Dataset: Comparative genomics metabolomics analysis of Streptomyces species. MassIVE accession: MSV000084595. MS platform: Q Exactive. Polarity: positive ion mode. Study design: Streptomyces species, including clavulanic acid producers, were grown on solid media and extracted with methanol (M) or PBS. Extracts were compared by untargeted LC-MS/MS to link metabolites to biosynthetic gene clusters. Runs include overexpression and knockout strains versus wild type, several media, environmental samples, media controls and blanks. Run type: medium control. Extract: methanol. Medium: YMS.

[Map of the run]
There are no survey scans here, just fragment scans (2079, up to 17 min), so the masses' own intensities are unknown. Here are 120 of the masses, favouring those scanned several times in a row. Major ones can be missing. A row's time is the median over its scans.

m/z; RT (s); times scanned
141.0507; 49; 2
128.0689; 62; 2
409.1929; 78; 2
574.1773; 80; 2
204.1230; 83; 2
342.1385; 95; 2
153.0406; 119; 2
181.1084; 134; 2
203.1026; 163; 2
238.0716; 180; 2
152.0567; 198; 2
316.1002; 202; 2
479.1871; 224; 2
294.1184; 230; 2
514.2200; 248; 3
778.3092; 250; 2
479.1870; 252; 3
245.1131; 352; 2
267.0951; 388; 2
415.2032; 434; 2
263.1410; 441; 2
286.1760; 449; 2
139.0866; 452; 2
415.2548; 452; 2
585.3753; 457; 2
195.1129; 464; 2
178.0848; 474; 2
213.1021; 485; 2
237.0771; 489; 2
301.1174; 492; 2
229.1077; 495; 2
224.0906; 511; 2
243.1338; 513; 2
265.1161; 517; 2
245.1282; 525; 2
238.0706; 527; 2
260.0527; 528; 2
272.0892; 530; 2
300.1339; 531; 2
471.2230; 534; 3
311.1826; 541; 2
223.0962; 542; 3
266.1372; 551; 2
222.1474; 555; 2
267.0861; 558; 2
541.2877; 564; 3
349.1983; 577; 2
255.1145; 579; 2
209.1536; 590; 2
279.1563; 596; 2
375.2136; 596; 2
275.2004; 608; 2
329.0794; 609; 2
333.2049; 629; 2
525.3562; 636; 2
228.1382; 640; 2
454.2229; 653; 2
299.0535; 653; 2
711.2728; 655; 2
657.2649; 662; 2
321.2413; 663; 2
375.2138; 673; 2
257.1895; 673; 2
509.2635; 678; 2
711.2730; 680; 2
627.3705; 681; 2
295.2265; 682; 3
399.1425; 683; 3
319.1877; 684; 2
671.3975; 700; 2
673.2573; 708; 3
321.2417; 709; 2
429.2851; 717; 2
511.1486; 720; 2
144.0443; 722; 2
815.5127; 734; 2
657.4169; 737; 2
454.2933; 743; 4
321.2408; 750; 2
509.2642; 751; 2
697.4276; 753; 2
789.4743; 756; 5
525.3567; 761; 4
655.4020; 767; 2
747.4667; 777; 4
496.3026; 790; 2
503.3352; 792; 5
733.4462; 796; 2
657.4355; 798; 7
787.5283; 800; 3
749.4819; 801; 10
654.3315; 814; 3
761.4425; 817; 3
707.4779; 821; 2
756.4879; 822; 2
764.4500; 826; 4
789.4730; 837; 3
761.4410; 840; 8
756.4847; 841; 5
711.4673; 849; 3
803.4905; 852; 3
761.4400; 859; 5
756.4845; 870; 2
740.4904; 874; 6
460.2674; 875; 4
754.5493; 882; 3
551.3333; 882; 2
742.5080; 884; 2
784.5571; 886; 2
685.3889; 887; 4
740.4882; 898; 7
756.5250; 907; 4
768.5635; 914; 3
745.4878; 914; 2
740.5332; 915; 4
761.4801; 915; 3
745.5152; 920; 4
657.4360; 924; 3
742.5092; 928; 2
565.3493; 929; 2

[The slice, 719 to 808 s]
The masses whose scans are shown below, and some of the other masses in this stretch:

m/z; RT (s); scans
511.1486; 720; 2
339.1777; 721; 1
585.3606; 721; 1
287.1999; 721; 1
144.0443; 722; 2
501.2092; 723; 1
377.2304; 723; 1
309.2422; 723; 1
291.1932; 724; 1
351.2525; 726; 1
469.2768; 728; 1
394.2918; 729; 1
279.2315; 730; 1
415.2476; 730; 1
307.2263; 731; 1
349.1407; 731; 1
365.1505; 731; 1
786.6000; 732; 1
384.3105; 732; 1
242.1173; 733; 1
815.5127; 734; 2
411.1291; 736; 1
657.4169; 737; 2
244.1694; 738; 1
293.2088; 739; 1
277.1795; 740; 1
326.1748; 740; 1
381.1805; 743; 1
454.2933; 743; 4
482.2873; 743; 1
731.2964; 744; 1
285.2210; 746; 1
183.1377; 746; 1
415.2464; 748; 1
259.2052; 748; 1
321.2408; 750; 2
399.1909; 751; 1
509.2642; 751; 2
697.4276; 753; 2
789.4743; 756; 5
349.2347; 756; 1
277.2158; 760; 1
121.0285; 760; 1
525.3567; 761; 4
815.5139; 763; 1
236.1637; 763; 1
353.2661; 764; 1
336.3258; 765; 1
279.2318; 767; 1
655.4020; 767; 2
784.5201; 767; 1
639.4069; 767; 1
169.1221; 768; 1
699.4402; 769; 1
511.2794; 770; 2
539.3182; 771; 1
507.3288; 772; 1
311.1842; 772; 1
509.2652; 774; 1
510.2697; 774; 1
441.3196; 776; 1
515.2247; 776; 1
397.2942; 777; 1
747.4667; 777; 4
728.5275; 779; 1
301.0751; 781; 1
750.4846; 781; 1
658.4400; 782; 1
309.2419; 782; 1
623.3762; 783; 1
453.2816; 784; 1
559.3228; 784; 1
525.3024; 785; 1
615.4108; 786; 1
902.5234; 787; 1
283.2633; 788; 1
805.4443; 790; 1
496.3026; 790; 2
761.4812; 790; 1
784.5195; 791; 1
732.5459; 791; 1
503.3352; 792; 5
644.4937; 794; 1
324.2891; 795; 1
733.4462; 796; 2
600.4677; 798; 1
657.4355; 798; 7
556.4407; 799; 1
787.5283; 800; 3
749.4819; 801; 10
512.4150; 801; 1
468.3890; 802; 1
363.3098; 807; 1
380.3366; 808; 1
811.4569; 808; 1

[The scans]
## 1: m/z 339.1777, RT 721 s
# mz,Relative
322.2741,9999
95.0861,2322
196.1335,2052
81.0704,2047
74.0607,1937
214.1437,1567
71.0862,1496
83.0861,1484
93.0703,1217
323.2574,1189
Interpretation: Small ions: 95.0861 C7H11+, 93.0703 C7H9+, 83.0861 C6H11+, 81.0704 C6H9+, 74.0607 C3H8NO+. No formula scored well. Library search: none.

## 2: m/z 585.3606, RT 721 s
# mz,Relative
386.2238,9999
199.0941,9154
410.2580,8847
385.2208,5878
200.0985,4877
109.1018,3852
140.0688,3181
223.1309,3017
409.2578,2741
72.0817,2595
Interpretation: Small ions: 109.1018 C8H13+. No formula scored well. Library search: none.

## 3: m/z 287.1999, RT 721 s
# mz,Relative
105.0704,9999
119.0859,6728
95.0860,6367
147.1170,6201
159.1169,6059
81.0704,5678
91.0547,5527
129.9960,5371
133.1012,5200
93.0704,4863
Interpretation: Ion formula C19H27O2+; adduct and structure open.
Peak formulas, by exact mass:
- m/z 81.0704 C6H9+
- m/z 91.0547 C7H7+
- m/z 93.0704 C7H9+
- m/z 95.0860 C7H11+
- m/z 105.0704 C8H9+
- m/z 119.0859 C9H11+
- m/z 133.1012 C10H13+
- m/z 147.1170 C11H15+
- m/z 159.1169 C12H15+

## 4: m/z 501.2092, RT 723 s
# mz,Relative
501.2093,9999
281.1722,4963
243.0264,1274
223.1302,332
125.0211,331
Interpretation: Likely formula C25H34O9 ([M+Na]+, ion C25H34NaO9+).
Peak formulas, by exact mass:
- m/z 125.0211 C4H6NaO3+
- m/z 223.1302 C11H20NaO3+
- m/z 243.0264 C11H8NaO5+
- m/z 281.1722 C14H26NaO4+
- m/z 501.2093 precursor

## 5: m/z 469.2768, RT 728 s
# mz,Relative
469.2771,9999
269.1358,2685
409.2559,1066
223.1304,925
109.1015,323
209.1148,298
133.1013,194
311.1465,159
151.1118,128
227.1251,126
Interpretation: Ion formula probably C23H42NaO8+. Another ion of the same compound would help confirm this.
Peak formulas, by exact mass:
- m/z 109.1015 C8H13+
- m/z 133.1013 C10H13+
- m/z 151.1118 C10H15O+
- m/z 209.1148 C10H18NaO3+
- m/z 223.1304 C11H20NaO3+
- m/z 227.1251 C10H20NaO4+
- m/z 269.1358 C12H22NaO5+
- m/z 311.1465 C14H24NaO6+
- m/z 409.2559 C21H38NaO6+ (C2H4O2 lost)
- m/z 469.2771 precursor

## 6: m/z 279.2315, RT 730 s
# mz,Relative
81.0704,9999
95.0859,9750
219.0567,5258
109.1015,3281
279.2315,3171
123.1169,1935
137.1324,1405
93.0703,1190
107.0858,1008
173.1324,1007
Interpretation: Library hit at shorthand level: FA 18:3 | C18H30O2 | [M+H]+. Double-bond position and branching are not determined.
Peak formulas, by exact mass:
- m/z 81.0704 C6H9+
- m/z 93.0703 C7H9+
- m/z 95.0859 C7H11+
- m/z 107.0858 C8H11+
- m/z 109.1015 C8H13+
- m/z 123.1169 C9H15+
- m/z 137.1324 C10H17+
- m/z 279.2315 precursor

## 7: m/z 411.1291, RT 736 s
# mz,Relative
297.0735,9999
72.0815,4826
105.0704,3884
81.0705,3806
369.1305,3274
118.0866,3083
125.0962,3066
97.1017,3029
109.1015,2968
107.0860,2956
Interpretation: Small ions: 125.0962 C8H13O+, 118.0866 C5H12NO2+, 109.1015 C8H13+, 107.0860 C8H11+, 105.0704 C8H9+, 97.1017 C7H13+, 81.0705 C6H9+. No formula scored well. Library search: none.

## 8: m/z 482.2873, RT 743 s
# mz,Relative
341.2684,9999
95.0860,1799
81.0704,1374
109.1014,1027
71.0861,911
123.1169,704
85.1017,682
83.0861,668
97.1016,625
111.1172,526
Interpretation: Ion formula C22H45NO8P+; adduct and structure open. Likely class: Glycerophospholipids.
Peak formulas, by exact mass:
- m/z 71.0861 C5H11+
- m/z 81.0704 C6H9+
- m/z 83.0861 C6H11+
- m/z 85.1017 C6H13+
- m/z 95.0860 C7H11+
- m/z 97.1016 C7H13+
- m/z 109.1014 C8H13+
- m/z 111.1172 C8H15+
- m/z 123.1169 C9H15+
- m/z 341.2684 C20H37O4+

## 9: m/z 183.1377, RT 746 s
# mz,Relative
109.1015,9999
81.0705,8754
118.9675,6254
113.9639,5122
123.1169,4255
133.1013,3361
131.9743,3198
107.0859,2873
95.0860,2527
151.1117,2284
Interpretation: Likely formula C11H18O2 ([M+H]+, ion C11H19O2+).
Peak formulas, by exact mass:
- m/z 81.0705 C6H9+
- m/z 95.0860 C7H11+ (C4H8O2 lost)
- m/z 107.0859 C8H11+ (C3H8O2 lost)
- m/z 109.1015 C8H13+ (C3H6O2 lost)
- m/z 123.1169 C9H15+ (C2H4O2 lost)
- m/z 133.1013 C10H13+
- m/z 151.1117 C10H15O+ (CH4O lost)

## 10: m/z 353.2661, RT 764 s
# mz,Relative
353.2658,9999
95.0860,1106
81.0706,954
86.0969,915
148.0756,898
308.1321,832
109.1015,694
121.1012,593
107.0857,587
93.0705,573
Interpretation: Small ions: 148.0756 C9H10NO+, 121.1012 C9H13+, 109.1015 C8H13+, 107.0857 C8H11+, 95.0860 C7H11+, 93.0705 C7H9+, 86.0969 C5H12N+. Often a marker: 86.0969 (leucine or isoleucine immonium); isomers are possible. No formula scored well. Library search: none.

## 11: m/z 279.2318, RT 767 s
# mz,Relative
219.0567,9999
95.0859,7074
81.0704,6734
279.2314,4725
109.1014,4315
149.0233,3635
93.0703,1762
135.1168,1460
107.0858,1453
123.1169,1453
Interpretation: Ion formula C18H31O2+; adduct and structure open.
Peak formulas, by exact mass:
- m/z 81.0704 C6H9+
- m/z 93.0703 C7H9+
- m/z 95.0859 C7H11+
- m/z 107.0858 C8H11+
- m/z 109.1014 C8H13+
- m/z 123.1169 C9H15+
- m/z 135.1168 C10H15+
- m/z 279.2314 precursor

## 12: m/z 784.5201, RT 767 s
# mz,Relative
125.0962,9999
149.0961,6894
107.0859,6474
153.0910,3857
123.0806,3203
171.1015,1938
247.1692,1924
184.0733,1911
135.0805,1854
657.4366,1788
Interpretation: Tentatively COC1CC(CC2CCC(C)C(C(C)C(=O)O)O2)OC2(OC(C)(C3CCC(C)(C4OC(C5OC(O)(COC(C)=O)C(C)CC5C)CC4C)O3)CC2C)C1C or a related isomer (C42H70O12, [M+NH4]+).
Possible structures for C42H70O12 [M+NH4]+ (probability):
- COC1CC(CC2CCC(C)C(C(C)C(=O)O)O2)OC2(OC(C)(C3CCC(C)(C4OC(C5OC(O)(COC(C)=O)C(C)CC5C)CC4C)O3)CC2C)C1C, p=0.39
- something else, p=0.61
Peak formulas, by exact mass:
- m/z 107.0859 C8H11+
- m/z 123.0806 C8H11O+
- m/z 125.0962 C8H13O+
- m/z 135.0805 C9H11O+
- m/z 149.0961 C10H13O+
- m/z 153.0910 C9H13O2+
- m/z 171.1015 C9H15O3+
- m/z 247.1692 C16H23O2+
- m/z 657.4366 C39H61O8+

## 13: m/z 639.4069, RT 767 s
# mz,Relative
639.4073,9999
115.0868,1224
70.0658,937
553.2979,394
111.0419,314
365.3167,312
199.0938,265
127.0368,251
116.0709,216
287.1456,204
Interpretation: Small ions: 116.0709 C5H10NO2+, 115.0868 C5H11N2O+. No formula scored well. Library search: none.

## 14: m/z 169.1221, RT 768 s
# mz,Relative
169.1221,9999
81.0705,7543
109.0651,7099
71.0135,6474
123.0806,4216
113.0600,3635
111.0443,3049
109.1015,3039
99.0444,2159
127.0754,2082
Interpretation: Losses from the precursor: C3H6 to 127.0754, C2H6O to 123.0806, C4H8 to 113.0600, C2H4O2 to 109.1015. Small ions: 127.0754 C7H11O2+, 123.0806 C8H11O+, 113.0600 C6H9O2+, 111.0443 C6H7O2+, 109.1015 C8H13+, 109.0651 C7H9O+, 99.0444 C5H7O2+, 81.0705 C6H9+. No formula scored well. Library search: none.

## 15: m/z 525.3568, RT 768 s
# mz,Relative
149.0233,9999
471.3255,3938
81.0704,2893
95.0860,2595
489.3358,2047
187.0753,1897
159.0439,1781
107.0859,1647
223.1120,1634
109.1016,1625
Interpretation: The ion is best explained as C33H49O5+.
Peak formulas, by exact mass:
- m/z 81.0704 C6H9+
- m/z 95.0860 C7H11+
- m/z 107.0859 C8H11+
- m/z 109.1016 C8H13+
- m/z 149.0233 C8H5O3+
- m/z 159.0439 C10H7O2+
- m/z 187.0753 C12H11O2+
- m/z 223.1120 C16H15O+
- m/z 471.3255 C33H43O2+ (3 H2O lost)
- m/z 489.3358 C33H45O3+ (2 H2O lost)

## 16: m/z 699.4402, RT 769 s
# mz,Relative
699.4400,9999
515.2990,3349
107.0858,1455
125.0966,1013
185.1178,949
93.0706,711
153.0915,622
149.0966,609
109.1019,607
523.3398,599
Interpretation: Small ions: 153.0915 C9H13O2+, 149.0966 C10H13O+, 125.0966 C8H13O+, 107.0858 C8H11+. No formula scored well. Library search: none.

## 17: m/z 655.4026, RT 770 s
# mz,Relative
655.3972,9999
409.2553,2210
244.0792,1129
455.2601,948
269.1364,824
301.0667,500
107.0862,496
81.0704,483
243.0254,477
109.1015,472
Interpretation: Small ions: 109.1015 C8H13+, 107.0862 C8H11+, 81.0704 C6H9+. No formula scored well. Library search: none.

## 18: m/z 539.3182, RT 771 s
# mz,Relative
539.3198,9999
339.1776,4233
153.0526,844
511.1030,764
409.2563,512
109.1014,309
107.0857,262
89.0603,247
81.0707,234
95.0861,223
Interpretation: Small ions: 109.1014 C8H13+, 107.0857 C8H11+, 95.0861 C7H11+, 89.0603 C4H9O2+. Candidate ion formulas, none certain: C27H48NaO9+, score 0.11. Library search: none.

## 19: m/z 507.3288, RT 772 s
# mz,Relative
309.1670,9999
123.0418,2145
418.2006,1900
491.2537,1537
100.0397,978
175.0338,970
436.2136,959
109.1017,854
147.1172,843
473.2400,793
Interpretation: Ion formula probably C27H48NaO7+. Another ion of the same compound would help confirm this.
Peak formulas, by exact mass:
- m/z 109.1017 C8H13+
- m/z 123.0418 C5H8NaO2+
- m/z 147.1172 C11H15+
- m/z 309.1670 C15H26NaO5+

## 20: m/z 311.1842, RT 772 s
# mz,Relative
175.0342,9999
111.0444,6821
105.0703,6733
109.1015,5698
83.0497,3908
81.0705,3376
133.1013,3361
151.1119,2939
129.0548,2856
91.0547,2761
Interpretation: Small ions: 151.1119 C10H15O+, 133.1013 C10H13+, 129.0548 C6H9O3+, 111.0444 C6H7O2+, 109.1015 C8H13+, 105.0703 C8H9+, 91.0547 C7H7+, 83.0497 C5H7O+. Often a marker: 91.0547 (benzyl or tropylium); isomers are possible. No formula scored well. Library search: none.

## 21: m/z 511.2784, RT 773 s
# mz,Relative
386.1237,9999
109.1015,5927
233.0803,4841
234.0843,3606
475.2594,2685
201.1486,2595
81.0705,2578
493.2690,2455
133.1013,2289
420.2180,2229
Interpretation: Likely formula C29H38N2O6 ([M+H]+, ion C29H39N2O6+).
Peak formulas, by exact mass:
- m/z 81.0705 C6H9+
- m/z 109.1015 C8H13+
- m/z 133.1013 C10H13+
- m/z 201.1486 C11H21O3+
- m/z 233.0803 C13H13O4+
- m/z 420.2180 C26H30NO4+ (C3H9NO2 lost)
- m/z 475.2594 C29H35N2O4+ (2 H2O lost)
- m/z 493.2690 C29H37N2O5+ (H2O lost)

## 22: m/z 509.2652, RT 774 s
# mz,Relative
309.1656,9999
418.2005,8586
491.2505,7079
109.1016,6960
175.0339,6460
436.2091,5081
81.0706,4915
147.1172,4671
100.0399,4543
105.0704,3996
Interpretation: Likely formula C29H36N2O6 ([M+H]+, ion C29H37N2O6+).
Peak formulas, by exact mass:
- m/z 81.0706 C6H9+
- m/z 100.0399 C4H6NO2+
- m/z 105.0704 C8H9+
- m/z 109.1016 C8H13+
- m/z 147.1172 C11H15+

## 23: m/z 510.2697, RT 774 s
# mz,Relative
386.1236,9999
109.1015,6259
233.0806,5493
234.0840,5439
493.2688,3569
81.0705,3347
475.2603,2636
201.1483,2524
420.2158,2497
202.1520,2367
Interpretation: Ion formula probably C29H37N2O6+. What was isolated is the M+1 isotope of that ion.

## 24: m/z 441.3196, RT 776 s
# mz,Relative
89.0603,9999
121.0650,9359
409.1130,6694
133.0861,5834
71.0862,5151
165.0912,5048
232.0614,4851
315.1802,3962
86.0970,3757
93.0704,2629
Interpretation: Small ions: 133.0861 C6H13O3+, 121.0650 C8H9O+, 93.0704 C7H9+, 89.0603 C4H9O2+, 86.0970 C5H12N+. Often a marker: 133.0861 (polyethylene glycol unit), 89.0603 (polyethylene glycol unit), 86.0970 (leucine or isoleucine immonium); isomers are possible. No formula scored well. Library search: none.

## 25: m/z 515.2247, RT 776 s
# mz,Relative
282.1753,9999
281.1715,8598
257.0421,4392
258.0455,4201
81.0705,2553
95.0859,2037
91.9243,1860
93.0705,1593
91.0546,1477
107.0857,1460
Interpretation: Ion formula probably C26H36NaO9+.

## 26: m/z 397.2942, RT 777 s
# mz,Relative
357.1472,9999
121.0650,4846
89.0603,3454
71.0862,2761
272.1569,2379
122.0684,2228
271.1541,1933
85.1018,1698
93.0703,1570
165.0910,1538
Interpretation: Likely formula C23H40O5 ([M+H]+, ion C23H41O5+).
Possible structures for C23H40O5 [M+H]+ (probability):
- nonoxynol 4, CCCCCCCCCc1ccc(OCCOCCOCCOCCO)cc1, p=0.28
- CCCCCCC(C)(C)c1ccc(OCCOCCOCCOCCO)cc1, p=0.09
- something else, p=0.63
Peak formulas, by exact mass:
- m/z 71.0862 C5H11+
- m/z 85.1018 C6H13+
- m/z 93.0703 C7H9+
- m/z 121.0650 C8H9O+
- m/z 165.0910 C10H13O2+
- m/z 271.1541 C14H23O5+

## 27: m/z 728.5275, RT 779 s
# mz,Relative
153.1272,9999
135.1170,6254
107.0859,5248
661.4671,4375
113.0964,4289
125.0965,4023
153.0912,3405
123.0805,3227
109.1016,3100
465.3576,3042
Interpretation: Small ions: 153.1272 C10H17O+, 153.0912 C9H13O2+, 135.1170 C10H15+, 125.0965 C8H13O+, 123.0805 C8H11O+, 113.0964 C7H13O+, 109.1016 C8H13+, 107.0859 C8H11+. Candidate ion formulas, none certain: C38H75NNaO10+, score 0.14. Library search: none.

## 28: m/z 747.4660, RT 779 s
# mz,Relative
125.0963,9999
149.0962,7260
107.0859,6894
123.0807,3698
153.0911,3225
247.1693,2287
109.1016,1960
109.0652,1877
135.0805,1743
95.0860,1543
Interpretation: Ion formula probably C42H67O11+. This scan alone may not settle the call.
Peak formulas, by exact mass:
- m/z 95.0860 C7H11+
- m/z 107.0859 C8H11+
- m/z 109.0652 C7H9O+
- m/z 109.1016 C8H13+
- m/z 123.0807 C8H11O+
- m/z 125.0963 C8H13O+
- m/z 135.0805 C9H11O+
- m/z 149.0962 C10H13O+
- m/z 153.0911 C9H13O2+
- m/z 247.1693 C16H23O2+

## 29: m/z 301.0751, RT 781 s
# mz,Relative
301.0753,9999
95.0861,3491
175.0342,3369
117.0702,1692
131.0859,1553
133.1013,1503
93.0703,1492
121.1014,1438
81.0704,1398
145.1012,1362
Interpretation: Small ions: 145.1012 C11H13+, 133.1013 C10H13+, 131.0859 C10H11+, 121.1014 C9H13+, 117.0702 C9H9+, 95.0861 C7H11+, 93.0703 C7H9+, 81.0704 C6H9+. No formula scored well. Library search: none.

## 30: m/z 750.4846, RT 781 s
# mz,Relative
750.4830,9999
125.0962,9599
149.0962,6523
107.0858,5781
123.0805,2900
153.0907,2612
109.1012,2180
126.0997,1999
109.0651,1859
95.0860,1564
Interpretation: Small ions: 149.0962 C10H13O+, 125.0962 C8H13O+, 123.0805 C8H11O+, 109.1012 C8H13+, 109.0651 C7H9O+, 107.0858 C8H11+, 95.0860 C7H11+. No formula scored well. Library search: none.

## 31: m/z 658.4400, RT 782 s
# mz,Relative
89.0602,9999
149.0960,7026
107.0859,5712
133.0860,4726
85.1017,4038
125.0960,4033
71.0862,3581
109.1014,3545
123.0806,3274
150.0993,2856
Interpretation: Ion formula probably C39H61O8+. What was isolated is the M+1 isotope of that ion.

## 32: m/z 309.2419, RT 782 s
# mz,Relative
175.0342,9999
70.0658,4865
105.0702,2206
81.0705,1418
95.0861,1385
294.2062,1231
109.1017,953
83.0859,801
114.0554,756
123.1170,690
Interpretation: Small ions: 123.1170 C9H15+, 109.1017 C8H13+, 105.0702 C8H9+, 95.0861 C7H11+, 83.0859 C6H11+, 81.0705 C6H9+. No formula scored well. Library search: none.

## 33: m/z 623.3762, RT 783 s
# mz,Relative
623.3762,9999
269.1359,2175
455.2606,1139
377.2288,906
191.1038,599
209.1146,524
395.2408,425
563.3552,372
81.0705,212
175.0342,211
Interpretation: Likely formula C32H56O10 ([M+Na]+, ion C32H56NaO10+).
Peak formulas, by exact mass:
- m/z 81.0705 C6H9+
- m/z 191.1038 C10H16NaO2+
- m/z 209.1146 C10H18NaO3+
- m/z 269.1359 C12H22NaO5+
- m/z 395.2408 C20H36NaO6+
- m/z 563.3552 C30H52NaO8+ (C2H4O2 lost)
- m/z 623.3762 precursor

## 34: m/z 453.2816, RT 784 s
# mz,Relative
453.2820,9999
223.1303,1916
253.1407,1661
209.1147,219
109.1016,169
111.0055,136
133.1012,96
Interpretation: Likely formula C23H42O7 ([M+Na]+, ion C23H42NaO7+).
Peak formulas, by exact mass:
- m/z 109.1016 C8H13+
- m/z 111.0055 C3H4NaO3+
- m/z 133.1012 C10H13+
- m/z 209.1147 C10H18NaO3+
- m/z 223.1303 C11H20NaO3+
- m/z 253.1407 C12H22NaO4+
- m/z 453.2820 precursor

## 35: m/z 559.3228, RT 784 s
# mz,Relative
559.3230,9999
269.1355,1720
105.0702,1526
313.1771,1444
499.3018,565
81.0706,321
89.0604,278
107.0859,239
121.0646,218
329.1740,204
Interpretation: Losses from the precursor: C2H4O2 to 499.3018. Small ions: 121.0646 C8H9O+, 107.0859 C8H11+, 105.0702 C8H9+. No formula scored well. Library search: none.

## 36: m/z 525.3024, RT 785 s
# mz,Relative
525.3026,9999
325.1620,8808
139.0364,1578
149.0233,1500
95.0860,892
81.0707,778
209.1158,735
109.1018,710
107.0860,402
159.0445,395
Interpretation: Small ions: 109.1018 C8H13+, 95.0860 C7H11+. No formula scored well. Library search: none.

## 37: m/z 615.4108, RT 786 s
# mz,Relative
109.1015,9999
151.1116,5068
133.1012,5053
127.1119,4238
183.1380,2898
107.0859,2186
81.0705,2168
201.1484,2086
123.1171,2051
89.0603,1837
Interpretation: Candidate ion formulas, none certain: C33H59O10+, score 0.65. The first would be C33H58O10 as [M+H]+. If C33H59O10+: fragments: 201.1484 C11H21O3+, 183.1380 C11H19O2+, 151.1116 C10H15O+, 133.1012 C10H13+, 127.1119 C8H15O+, 123.1171 C9H15+, 109.1015 C8H13+, 107.0859 C8H11+, 89.0603 C4H9O2+, 81.0705 C6H9+. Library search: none.

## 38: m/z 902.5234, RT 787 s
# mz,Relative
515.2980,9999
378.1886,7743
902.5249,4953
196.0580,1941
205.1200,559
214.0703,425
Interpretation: Likely formula C47H77NO14 ([M+Na]+, ion C47H77NNaO14+).
Peak formulas, by exact mass:
- m/z 196.0580 C7H11NNaO4+
- m/z 205.1200 C11H18NaO2+
- m/z 214.0703 C9H12NO5+
- m/z 378.1886 C18H29NNaO6+
- m/z 515.2980 C28H44NaO7+
- m/z 902.5249 precursor

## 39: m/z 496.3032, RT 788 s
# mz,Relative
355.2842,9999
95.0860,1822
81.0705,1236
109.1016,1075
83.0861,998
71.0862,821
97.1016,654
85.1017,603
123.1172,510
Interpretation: Ion formula C23H47NO8P+; adduct and structure open. Likely class: Glycerophospholipids.
Peak formulas, by exact mass:
- m/z 71.0862 C5H11+
- m/z 81.0705 C6H9+
- m/z 83.0861 C6H11+
- m/z 85.1017 C6H13+
- m/z 95.0860 C7H11+
- m/z 97.1016 C7H13+
- m/z 109.1016 C8H13+
- m/z 123.1172 C9H15+
- m/z 355.2842 C21H39O4+

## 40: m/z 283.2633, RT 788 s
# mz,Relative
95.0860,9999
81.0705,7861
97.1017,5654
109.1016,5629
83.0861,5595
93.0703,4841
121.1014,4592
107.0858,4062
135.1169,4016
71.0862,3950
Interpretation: Likely formula C18H34O2 ([M+H]+, ion C18H35O2+). Likely class: Fatty Acyls.
Peak formulas, by exact mass:
- m/z 71.0862 C5H11+
- m/z 81.0705 C6H9+
- m/z 83.0861 C6H11+
- m/z 93.0703 C7H9+
- m/z 95.0860 C7H11+
- m/z 97.1017 C7H13+
- m/z 107.0858 C8H11+
- m/z 109.1016 C8H13+
- m/z 121.1014 C9H13+
- m/z 135.1169 C10H15+

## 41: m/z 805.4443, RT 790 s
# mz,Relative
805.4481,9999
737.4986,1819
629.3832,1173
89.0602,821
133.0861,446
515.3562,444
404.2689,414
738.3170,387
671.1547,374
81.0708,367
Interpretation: Small ions: 133.0861 C6H13O3+, 89.0602 C4H9O2+. Often a marker: 133.0861 (polyethylene glycol unit), 89.0602 (polyethylene glycol unit); isomers are possible. No formula scored well. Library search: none.

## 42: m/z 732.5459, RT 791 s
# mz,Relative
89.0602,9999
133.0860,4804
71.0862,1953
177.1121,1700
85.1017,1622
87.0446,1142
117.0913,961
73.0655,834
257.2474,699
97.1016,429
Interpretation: Tentatively CCCCCCCCCCCCOCCOCCOCCOCCOCCOCCOCCOCCOCCOCCOCCOCCO or a related isomer (C36H74O13, [M+NH4]+). Likely class: Organooxygen compounds.
Peak formulas, by exact mass:
- m/z 71.0862 C5H11+
- m/z 73.0655 C4H9O+
- m/z 85.1017 C6H13+
- m/z 87.0446 C4H7O2+
- m/z 89.0602 C4H9O2+
- m/z 97.1016 C7H13+
- m/z 117.0913 C6H13O2+
- m/z 133.0860 C6H13O3+
- m/z 177.1121 C8H17O4+
- m/z 257.2474 C16H33O2+

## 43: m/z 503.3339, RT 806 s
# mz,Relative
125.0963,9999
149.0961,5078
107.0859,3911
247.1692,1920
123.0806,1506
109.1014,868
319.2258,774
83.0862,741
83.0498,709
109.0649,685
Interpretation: Small ions: 149.0961 C10H13O+, 125.0963 C8H13O+, 123.0806 C8H11O+, 109.1014 C8H13+, 109.0649 C7H9O+, 107.0859 C8H11+. Candidate ion formulas, none certain: C28H48NaO6+, score 0.18. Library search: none.

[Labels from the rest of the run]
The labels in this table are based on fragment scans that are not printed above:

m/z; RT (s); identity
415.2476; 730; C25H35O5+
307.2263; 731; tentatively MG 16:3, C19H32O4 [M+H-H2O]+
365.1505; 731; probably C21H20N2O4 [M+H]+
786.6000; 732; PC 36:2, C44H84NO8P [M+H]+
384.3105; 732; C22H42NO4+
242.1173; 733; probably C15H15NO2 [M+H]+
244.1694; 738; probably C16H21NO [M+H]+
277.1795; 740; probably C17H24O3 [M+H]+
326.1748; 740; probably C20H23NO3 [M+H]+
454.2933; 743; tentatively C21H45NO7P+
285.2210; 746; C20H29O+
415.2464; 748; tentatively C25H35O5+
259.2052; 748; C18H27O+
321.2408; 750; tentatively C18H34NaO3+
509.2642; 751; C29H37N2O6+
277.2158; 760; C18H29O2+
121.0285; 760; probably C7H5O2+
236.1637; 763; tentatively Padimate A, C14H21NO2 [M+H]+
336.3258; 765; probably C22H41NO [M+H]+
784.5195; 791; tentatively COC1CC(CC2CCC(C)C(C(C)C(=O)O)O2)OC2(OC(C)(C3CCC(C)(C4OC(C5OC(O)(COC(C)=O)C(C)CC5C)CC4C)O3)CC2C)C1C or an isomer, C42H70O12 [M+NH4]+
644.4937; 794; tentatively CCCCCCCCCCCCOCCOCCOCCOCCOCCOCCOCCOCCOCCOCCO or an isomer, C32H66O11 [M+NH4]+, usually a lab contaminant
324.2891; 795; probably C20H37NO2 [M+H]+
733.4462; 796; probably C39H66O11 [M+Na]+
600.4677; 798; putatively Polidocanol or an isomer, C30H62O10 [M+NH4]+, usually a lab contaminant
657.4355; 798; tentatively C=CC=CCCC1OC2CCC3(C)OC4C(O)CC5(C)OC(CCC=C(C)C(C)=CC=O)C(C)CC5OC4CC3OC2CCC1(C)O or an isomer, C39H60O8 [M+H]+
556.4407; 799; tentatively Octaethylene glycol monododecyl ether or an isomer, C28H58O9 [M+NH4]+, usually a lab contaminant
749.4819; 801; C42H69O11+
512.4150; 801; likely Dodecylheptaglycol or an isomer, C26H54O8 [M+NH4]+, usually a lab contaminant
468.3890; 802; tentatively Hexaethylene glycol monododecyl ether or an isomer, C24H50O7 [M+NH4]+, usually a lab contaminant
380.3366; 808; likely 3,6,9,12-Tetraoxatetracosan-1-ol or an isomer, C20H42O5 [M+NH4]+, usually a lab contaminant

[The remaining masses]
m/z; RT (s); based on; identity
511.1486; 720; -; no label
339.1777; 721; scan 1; no label
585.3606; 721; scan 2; no label
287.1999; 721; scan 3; C19H27O2+
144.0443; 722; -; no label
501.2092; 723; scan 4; probably C25H34O9 [M+Na]+
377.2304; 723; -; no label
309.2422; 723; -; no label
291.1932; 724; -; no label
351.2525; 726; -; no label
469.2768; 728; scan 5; tentatively C23H42NaO8+
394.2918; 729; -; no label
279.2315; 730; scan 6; putatively FA 18:3, C18H30O2 [M+H]+
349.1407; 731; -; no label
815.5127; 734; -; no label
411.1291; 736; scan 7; no label
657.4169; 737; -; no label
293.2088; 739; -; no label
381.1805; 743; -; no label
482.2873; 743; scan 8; C22H45NO8P+
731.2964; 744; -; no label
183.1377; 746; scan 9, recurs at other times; probably C11H18O2 [M+H]+ (perhaps background, or a peak's tail)
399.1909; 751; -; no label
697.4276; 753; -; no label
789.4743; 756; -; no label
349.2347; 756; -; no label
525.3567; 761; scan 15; C33H49O5+
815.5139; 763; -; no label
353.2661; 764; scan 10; no label
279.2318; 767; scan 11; C18H31O2+
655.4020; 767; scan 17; no label
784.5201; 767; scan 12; tentatively COC1CC(CC2CCC(C)C(C(C)C(=O)O)O2)OC2(OC(C)(C3CCC(C)(C4OC(C5OC(O)(COC(C)=O)C(C)CC5C)CC4C)O3)CC2C)C1C or an isomer, C42H70O12 [M+NH4]+
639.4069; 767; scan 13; no label
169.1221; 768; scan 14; no label
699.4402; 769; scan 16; no label
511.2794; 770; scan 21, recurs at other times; probably C29H38N2O6 [M+H]+ (perhaps background, or a peak's tail)
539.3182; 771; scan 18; no label
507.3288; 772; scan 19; tentatively C27H48NaO7+
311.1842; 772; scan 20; no label
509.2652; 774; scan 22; probably C29H36N2O6 [M+H]+
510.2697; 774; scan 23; perhaps an isotope peak of C29H37N2O6+
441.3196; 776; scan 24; no label
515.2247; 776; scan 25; tentatively C26H36NaO9+
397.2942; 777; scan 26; probably C23H40O5 [M+H]+
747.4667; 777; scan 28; tentatively C42H67O11+
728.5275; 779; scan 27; no label
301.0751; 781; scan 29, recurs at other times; no label (perhaps background, or a peak's tail)
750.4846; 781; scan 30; no label
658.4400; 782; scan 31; perhaps an isotope peak of C39H61O8+
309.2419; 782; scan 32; no label
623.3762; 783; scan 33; probably C32H56O10 [M+Na]+
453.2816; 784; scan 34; probably C23H42O7 [M+Na]+
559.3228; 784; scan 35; no label
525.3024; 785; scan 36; no label
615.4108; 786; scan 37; no label
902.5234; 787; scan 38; probably C47H77NO14 [M+Na]+
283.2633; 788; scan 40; probably C18H34O2 [M+H]+
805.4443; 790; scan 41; no label
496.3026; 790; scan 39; C23H47NO8P+
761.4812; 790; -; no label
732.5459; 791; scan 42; tentatively CCCCCCCCCCCCOCCOCCOCCOCCOCCOCCOCCOCCOCCOCCOCCOCCO or an isomer, C36H74O13 [M+NH4]+, usually a lab contaminant
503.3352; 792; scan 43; no label
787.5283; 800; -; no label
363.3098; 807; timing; probably [M+H]+ of the molecule that gives 380.3366 (likely 3,6,9,12-Tetraoxatetracosan-1-ol or an isomer), usually a lab contaminant
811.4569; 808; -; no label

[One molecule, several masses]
- At 808 s, 2 masses probably come from one molecule, likely 3,6,9,12-Tetraoxatetracosan-1-ol or an isomer (C20H42O5), usually a lab contaminant: 380.3366 [M+NH4]+ and 363.3098 [M+H]+.